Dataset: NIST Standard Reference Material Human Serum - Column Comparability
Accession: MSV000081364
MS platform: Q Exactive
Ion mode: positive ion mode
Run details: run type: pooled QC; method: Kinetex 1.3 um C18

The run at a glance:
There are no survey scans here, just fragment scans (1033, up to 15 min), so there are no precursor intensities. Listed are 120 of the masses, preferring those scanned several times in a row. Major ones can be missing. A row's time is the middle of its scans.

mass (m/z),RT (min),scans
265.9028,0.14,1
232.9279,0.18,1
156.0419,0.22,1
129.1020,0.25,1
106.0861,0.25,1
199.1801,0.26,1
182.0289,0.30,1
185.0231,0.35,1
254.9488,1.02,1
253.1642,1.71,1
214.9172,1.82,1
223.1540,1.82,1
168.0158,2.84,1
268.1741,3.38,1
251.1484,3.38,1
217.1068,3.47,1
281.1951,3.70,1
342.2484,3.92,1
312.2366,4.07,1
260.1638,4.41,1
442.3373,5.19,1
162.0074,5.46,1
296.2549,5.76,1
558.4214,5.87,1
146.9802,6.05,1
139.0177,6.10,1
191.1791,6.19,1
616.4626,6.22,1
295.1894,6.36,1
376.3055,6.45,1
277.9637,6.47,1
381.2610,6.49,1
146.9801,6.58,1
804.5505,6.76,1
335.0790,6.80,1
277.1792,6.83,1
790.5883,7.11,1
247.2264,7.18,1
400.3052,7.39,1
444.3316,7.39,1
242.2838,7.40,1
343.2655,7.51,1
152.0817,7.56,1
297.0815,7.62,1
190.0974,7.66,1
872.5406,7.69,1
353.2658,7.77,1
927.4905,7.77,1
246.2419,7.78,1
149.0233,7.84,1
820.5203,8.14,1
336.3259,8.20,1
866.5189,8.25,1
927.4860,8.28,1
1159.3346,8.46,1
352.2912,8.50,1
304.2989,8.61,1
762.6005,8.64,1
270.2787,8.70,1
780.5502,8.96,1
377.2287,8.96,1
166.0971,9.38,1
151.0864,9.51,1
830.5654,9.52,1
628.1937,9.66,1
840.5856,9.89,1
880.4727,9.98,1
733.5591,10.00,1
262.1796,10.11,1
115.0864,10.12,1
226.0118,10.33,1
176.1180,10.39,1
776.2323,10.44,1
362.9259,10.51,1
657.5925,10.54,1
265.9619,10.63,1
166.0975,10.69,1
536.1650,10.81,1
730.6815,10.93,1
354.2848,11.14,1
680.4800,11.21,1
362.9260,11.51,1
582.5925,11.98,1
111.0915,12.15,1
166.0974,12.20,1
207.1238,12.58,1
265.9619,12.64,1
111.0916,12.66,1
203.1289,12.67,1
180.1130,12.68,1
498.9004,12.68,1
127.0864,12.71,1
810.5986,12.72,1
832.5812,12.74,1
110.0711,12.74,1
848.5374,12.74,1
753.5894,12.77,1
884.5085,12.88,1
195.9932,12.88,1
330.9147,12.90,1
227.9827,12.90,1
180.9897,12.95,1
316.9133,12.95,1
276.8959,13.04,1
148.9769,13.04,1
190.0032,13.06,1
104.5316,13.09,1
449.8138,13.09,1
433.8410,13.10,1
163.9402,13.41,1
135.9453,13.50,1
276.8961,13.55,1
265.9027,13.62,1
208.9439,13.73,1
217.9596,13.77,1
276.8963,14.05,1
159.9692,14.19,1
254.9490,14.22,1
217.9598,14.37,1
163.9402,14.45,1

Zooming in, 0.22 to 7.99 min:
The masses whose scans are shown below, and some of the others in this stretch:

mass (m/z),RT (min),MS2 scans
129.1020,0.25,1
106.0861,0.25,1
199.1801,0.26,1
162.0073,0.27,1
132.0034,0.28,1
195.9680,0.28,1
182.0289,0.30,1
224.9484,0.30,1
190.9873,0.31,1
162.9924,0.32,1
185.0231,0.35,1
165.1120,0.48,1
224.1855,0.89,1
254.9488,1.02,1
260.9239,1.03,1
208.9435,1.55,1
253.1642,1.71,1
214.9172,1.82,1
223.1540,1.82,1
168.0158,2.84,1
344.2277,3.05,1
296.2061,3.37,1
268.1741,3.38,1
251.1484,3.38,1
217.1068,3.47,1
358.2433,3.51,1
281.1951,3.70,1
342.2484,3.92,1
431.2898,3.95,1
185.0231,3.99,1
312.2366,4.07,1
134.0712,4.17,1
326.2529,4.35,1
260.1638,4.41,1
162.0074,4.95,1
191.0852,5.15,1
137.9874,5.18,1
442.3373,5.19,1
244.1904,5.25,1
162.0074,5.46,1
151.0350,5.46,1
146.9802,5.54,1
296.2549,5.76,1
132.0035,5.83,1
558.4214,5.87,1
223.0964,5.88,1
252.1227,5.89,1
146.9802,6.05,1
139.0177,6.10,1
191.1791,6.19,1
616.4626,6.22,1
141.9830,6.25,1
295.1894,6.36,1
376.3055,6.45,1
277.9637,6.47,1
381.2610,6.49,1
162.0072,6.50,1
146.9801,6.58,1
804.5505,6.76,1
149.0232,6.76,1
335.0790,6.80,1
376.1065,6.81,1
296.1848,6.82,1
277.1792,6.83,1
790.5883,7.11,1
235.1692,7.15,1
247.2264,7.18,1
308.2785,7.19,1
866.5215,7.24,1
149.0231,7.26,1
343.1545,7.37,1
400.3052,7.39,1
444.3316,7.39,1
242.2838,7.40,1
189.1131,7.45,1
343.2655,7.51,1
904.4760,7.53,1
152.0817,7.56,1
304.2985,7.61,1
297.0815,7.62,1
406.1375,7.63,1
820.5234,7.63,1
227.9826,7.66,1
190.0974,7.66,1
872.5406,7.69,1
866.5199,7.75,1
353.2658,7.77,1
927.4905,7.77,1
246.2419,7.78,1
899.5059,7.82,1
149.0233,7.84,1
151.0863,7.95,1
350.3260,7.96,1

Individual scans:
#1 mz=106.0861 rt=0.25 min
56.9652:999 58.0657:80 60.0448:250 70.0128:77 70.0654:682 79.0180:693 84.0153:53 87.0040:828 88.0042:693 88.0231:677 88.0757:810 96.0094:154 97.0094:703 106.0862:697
Ion C4H12NO2+, likely [M+H]+ of C4H11NO2; structure open. Much of the strong signal is not assigned to this ion.

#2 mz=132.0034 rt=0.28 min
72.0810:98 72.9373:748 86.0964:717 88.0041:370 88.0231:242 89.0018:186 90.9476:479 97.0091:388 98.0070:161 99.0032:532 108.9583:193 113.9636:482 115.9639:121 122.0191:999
Unknown.

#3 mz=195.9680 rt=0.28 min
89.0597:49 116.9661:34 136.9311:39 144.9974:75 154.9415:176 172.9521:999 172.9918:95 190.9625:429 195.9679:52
Likely inorganic or metal-containing ion.

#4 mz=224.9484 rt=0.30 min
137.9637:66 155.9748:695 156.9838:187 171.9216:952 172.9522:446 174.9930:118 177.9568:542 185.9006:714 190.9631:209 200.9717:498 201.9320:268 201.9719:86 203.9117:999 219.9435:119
Likely inorganic or metal-containing ion.

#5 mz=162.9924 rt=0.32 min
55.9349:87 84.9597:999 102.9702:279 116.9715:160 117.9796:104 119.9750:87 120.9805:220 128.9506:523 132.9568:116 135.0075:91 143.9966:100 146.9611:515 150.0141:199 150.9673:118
Likely inorganic or metal-containing ion.

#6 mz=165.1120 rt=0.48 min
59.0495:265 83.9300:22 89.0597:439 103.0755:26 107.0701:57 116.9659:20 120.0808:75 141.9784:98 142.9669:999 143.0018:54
Ion C7H17O4+, likely [M+H]+ of C7H16O4; structure open. Much of the strong signal is not assigned to this ion.

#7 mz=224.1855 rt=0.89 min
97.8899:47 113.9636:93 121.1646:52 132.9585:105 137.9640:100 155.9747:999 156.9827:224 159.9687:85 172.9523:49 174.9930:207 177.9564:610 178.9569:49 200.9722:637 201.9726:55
Tentative composition C10H26NO4+. The call may need more than this one scan. Much of the strong signal is not assigned to this ion.

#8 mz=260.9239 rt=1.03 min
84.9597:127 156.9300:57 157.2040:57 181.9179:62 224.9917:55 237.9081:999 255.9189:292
Likely inorganic or metal-containing ion.

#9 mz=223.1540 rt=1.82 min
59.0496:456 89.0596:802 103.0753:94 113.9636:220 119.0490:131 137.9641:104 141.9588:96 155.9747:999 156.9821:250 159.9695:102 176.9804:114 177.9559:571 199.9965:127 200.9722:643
Ion C10H23O5+, likely [M+H]+ of C10H22O5; structure open. Much of the strong signal is not assigned to this ion.

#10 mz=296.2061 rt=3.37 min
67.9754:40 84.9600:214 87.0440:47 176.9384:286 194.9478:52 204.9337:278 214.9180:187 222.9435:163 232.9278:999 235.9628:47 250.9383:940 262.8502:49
Likely inorganic or metal-containing ion.

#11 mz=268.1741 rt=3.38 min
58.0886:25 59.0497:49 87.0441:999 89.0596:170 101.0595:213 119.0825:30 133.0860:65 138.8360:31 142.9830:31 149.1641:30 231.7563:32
Ion C11H26NO6+, likely [M+NH4]+ of C11H22O6; structure open.
Annotated peaks:
- m/z 59.0497 C3H7O+
- m/z 87.0441 C4H7O2+
- m/z 89.0596 C4H9O2+
- m/z 101.0595 C5H9O2+
- m/z 133.0860 C6H13O3+

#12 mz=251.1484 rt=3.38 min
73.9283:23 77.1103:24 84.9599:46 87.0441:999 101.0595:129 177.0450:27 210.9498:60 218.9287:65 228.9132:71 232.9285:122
Appears at about the same time as scan 11, and together they fit one molecule, C11H22O6, as [M+NH4]+ there and [M+H]+ here. That would make the ion C11H23O6+.
Annotated peaks:
- m/z 87.0441 C4H7O2+
- m/z 101.0595 C5H9O2+

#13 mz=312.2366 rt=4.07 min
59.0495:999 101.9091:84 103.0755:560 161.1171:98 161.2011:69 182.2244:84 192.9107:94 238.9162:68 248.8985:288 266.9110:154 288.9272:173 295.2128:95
Not annotated.

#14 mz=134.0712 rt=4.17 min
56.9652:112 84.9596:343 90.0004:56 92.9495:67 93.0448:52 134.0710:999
Tentative composition C7H8N3+.

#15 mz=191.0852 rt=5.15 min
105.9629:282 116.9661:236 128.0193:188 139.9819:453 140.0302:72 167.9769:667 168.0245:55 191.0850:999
Ion formula C15H11+; adduct and structure open. May be an in-source fragment. Much of the strong signal is not assigned to this ion.

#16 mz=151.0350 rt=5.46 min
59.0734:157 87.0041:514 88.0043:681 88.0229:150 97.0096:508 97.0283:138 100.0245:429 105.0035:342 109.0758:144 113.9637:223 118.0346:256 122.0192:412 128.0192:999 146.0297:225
Likely magnesium adduct ion: MgC5H7N2O2+.

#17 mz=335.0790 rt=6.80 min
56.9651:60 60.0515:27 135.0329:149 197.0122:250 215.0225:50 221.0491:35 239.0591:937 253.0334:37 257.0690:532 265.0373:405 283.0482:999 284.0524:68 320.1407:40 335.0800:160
Likely metal adduct ion.

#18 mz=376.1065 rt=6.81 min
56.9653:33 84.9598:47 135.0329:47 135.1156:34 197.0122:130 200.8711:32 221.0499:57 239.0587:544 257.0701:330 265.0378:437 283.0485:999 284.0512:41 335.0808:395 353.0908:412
Likely metal adduct ion.

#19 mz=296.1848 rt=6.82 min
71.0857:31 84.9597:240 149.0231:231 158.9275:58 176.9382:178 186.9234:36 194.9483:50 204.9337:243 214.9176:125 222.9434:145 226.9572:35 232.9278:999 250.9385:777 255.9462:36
Likely inorganic or metal-containing ion.

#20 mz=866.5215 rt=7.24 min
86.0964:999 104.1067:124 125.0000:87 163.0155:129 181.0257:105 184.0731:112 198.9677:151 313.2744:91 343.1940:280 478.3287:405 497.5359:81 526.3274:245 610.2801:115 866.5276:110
Unassigned.

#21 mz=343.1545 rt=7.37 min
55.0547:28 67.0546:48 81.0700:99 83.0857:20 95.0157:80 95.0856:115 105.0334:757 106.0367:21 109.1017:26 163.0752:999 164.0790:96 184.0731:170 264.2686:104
[M+H]+ of C20H22O5; best candidate, uncertain: Di(propylene glycol) dibenzoate, CC(COCC(C)OC(=O)c1ccccc1)OC(=O)c1ccccc1.
Annotated peaks:
- m/z 67.0546 C5H7+
- m/z 81.0700 C6H9+
- m/z 95.0856 C7H11+
- m/z 105.0334 C7H5O+
- m/z 163.0752 C10H11O2+
Structure candidates for C20H22O5 [M+H]+, most likely first:
- Di(propylene glycol) dibenzoate, CC(COCC(C)OC(=O)c1ccccc1)OC(=O)c1ccccc1 0.59
- 2-(2-benzoyloxypropoxy)propyl benzoate, CC(COC(=O)c1ccccc1)OCC(C)OC(=O)c1ccccc1 0.11
- 3-(3-benzoyloxypropoxy)propyl benzoate, O=C(OCCCOCCCOC(=O)c1ccccc1)c1ccccc1 0.10
- 2-(1-benzoyloxypropan-2-yloxy)propyl benzoate, CC(COC(=O)c1ccccc1)OC(C)COC(=O)c1ccccc1 0.09
- something else 0.11

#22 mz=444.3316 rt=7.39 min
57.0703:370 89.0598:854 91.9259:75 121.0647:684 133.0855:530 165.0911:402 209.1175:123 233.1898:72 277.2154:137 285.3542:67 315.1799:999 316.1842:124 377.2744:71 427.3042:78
Likely CC(C)(C)CC(C)(C)c1ccc(OCCOCCOCCOCCOCCO)cc1 (C24H42O6, [M+NH4]+).
Annotated peaks:
- m/z 57.0703 C4H9+ (piece *C(C)(C)C)
- m/z 121.0647 C8H9O+
- m/z 165.0911 C10H13O2+
- m/z 209.1175 C12H17O3+
- m/z 233.1898 C16H25O+ (piece *CCOc1ccc(C(C)(C)CC(C)(C)C)cc1)
- m/z 315.1799 C16H27O6+ (piece *c1ccc(OCCOCCOCCOCCOCCO)cc1)
- m/z 427.3042 C24H43O6+ loss of NH3
Structure candidates for C24H42O6 [M+NH4]+, most likely first:
- CC(C)(C)CC(C)(C)c1ccc(OCCOCCOCCOCCOCCO)cc1 0.76
- something else 0.24

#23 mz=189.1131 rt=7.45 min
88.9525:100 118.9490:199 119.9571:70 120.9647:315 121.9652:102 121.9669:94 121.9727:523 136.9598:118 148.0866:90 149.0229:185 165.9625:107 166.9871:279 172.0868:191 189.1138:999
Likely inorganic or metal-containing ion.

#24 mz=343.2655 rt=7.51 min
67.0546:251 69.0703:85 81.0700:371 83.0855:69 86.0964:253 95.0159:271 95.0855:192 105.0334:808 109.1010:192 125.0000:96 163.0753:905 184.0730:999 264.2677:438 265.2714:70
Unknown.

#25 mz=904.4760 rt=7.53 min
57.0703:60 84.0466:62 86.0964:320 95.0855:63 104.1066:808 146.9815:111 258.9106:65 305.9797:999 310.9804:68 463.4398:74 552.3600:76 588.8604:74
Unassigned.

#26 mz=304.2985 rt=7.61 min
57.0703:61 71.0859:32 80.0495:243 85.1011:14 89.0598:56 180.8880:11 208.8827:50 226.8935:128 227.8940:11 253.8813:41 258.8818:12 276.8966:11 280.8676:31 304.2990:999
No confident match or formula.

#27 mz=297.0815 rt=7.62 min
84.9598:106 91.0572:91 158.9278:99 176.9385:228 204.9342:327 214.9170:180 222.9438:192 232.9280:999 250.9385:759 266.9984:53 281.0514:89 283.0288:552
Likely iron adduct ion: FeC10H25O4S+.

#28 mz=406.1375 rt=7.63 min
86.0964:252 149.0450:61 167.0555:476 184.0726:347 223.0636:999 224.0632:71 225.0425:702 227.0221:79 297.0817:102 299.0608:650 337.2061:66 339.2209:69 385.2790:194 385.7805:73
Likely siloxane background ion.

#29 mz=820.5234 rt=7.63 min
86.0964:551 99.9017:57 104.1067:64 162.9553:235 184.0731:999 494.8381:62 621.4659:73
No annotation.

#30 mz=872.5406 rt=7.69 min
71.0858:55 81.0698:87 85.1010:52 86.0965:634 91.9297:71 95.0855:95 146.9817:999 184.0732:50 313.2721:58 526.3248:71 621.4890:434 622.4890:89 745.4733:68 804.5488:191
Tentative composition C47H80NNaO10P+. Another ion of the same compound would help confirm this.
Annotated peaks:
- m/z 71.0858 C5H11+
- m/z 81.0698 C6H9+
- m/z 85.1010 C6H13+
- m/z 86.0965 C5H12N+
- m/z 95.0855 C7H11+
- m/z 146.9817 C2H5NaO4P+
- m/z 313.2721 C19H37O3+
- m/z 526.3248 C26H50NNaO6P+
- m/z 621.4890 C41H65O4+

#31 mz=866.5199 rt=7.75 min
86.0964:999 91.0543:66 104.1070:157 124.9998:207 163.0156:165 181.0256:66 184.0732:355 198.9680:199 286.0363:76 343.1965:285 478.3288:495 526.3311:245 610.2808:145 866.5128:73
No confident match or formula.

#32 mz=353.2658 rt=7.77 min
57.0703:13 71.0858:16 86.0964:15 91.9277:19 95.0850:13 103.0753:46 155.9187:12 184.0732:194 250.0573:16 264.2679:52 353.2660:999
Unassigned.

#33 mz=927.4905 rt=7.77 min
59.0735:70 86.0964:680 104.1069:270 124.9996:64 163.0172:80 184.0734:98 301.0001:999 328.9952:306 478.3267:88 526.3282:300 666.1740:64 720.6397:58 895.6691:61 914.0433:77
No annotation.

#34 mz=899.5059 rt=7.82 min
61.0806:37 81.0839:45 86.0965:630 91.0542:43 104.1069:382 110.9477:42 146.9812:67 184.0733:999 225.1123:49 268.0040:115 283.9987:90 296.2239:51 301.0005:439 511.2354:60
Unassigned.

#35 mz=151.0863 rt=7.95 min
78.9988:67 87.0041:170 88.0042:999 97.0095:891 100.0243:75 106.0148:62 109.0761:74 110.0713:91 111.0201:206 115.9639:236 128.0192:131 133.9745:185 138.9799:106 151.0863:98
Tentative composition C8H11N2O+. The call may need more than this one scan. Much of the strong signal is not assigned to this ion.

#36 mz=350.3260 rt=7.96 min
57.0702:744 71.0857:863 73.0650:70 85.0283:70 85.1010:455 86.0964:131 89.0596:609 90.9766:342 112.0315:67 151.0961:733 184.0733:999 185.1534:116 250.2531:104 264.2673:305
No annotation.

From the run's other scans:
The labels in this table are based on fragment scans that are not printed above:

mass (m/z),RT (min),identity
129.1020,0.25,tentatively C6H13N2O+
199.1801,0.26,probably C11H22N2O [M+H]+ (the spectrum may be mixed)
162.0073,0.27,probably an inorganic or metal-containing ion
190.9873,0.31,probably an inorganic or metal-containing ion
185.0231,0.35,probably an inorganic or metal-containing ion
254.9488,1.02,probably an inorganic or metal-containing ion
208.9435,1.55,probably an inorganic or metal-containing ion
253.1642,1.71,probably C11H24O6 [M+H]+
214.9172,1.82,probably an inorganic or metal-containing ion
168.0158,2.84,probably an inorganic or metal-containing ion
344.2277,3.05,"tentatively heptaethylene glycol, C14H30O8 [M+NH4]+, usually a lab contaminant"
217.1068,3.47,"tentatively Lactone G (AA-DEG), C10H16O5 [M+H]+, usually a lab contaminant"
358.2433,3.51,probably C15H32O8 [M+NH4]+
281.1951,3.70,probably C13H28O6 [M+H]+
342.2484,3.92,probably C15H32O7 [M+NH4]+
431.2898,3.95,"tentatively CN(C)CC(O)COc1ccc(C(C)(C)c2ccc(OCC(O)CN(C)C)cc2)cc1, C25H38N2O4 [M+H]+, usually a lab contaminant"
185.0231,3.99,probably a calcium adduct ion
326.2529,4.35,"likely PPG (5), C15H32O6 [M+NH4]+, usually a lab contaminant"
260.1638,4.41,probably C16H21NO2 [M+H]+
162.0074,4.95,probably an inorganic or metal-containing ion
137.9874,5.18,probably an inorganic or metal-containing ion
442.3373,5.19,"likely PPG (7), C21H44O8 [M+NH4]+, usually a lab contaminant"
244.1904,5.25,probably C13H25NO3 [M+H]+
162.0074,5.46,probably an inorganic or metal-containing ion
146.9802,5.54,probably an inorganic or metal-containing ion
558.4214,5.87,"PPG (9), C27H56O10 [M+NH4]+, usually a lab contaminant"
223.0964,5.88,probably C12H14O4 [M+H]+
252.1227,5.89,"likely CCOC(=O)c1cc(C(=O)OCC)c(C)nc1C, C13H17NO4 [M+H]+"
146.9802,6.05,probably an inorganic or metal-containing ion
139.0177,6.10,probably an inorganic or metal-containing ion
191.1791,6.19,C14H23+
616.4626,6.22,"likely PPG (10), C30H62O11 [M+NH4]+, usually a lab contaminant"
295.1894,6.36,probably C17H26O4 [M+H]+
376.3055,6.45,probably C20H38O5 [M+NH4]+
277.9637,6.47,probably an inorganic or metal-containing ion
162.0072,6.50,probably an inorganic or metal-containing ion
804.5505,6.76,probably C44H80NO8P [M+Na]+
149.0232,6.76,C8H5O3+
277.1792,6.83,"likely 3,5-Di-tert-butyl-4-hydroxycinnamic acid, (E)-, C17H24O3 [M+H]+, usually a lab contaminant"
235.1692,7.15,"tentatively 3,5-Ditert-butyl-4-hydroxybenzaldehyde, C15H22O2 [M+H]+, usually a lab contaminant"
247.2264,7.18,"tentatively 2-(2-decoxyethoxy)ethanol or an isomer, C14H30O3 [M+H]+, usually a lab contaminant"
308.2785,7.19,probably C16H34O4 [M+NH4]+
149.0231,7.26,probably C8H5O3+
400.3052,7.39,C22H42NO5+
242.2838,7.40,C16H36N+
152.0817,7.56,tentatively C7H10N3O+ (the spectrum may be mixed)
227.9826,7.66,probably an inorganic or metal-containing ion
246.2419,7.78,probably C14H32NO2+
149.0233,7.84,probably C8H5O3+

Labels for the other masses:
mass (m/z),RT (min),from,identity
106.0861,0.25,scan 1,probably C4H11NO2 [M+H]+ (the spectrum may be mixed)
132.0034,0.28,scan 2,unknown
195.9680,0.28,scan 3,probably an inorganic or metal-containing ion
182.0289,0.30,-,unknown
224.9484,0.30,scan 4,probably an inorganic or metal-containing ion
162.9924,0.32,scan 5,probably an inorganic or metal-containing ion
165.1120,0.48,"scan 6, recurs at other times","probably C7H16O4 [M+H]+ (the spectrum may be mixed) (perhaps background, or a peak's tail)"
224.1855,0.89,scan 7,tentatively C10H26NO4+ (the spectrum may be mixed)
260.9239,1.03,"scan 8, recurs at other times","probably an inorganic or metal-containing ion (perhaps background, or a peak's tail)"
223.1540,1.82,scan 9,probably C10H22O5 [M+H]+ (the spectrum may be mixed)
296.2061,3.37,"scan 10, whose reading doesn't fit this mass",unknown
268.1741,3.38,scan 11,probably C11H22O6 [M+NH4]+
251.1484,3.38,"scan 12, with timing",probably [M+H]+ of the molecule that gives 268.1741 (C11H22O6)
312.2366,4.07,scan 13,unknown
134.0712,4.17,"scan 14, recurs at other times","tentatively C7H8N3+ (perhaps background, or a peak's tail)"
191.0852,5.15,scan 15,probably C15H11+ (the spectrum may be mixed)
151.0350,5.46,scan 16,probably a magnesium adduct ion
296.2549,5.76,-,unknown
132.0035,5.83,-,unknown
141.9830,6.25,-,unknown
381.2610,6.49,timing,probably [M+Na]+ of the molecule that gives 376.3055 (C20H38O5)
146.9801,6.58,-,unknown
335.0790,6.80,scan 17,probably a metal adduct ion
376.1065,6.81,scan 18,probably a metal adduct ion
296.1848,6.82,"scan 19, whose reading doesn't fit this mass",unknown
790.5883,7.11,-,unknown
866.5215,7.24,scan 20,unknown
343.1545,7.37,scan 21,"tentatively Di(propylene glycol) dibenzoate, C20H22O5 [M+H]+, usually a lab contaminant"
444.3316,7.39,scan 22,"likely CC(C)(C)CC(C)(C)c1ccc(OCCOCCOCCOCCOCCO)cc1, C24H42O6 [M+NH4]+, usually a lab contaminant"
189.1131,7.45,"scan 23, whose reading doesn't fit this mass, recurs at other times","unknown (perhaps background, or a peak's tail)"
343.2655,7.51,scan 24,unknown
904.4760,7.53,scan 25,unknown
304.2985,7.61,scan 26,unknown
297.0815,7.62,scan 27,probably an iron adduct ion
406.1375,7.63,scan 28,probably a siloxane background ion
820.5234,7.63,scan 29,unknown
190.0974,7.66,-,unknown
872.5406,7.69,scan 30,tentatively C47H80NNaO10P+
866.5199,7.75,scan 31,unknown
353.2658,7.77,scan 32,unknown
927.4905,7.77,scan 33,unknown
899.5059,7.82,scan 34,unknown
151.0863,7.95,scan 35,tentatively C8H11N2O+ (the spectrum may be mixed)
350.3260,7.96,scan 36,unknown

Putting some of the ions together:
- At 3.38 min, 2 masses probably come from one molecule, C11H22O6: 268.1741 [M+NH4]+ and 251.1484 [M+H]+.
- At 6.45 min, 2 masses probably come from one molecule, C20H38O5: 376.3055 [M+NH4]+ and 381.2610 [M+Na]+.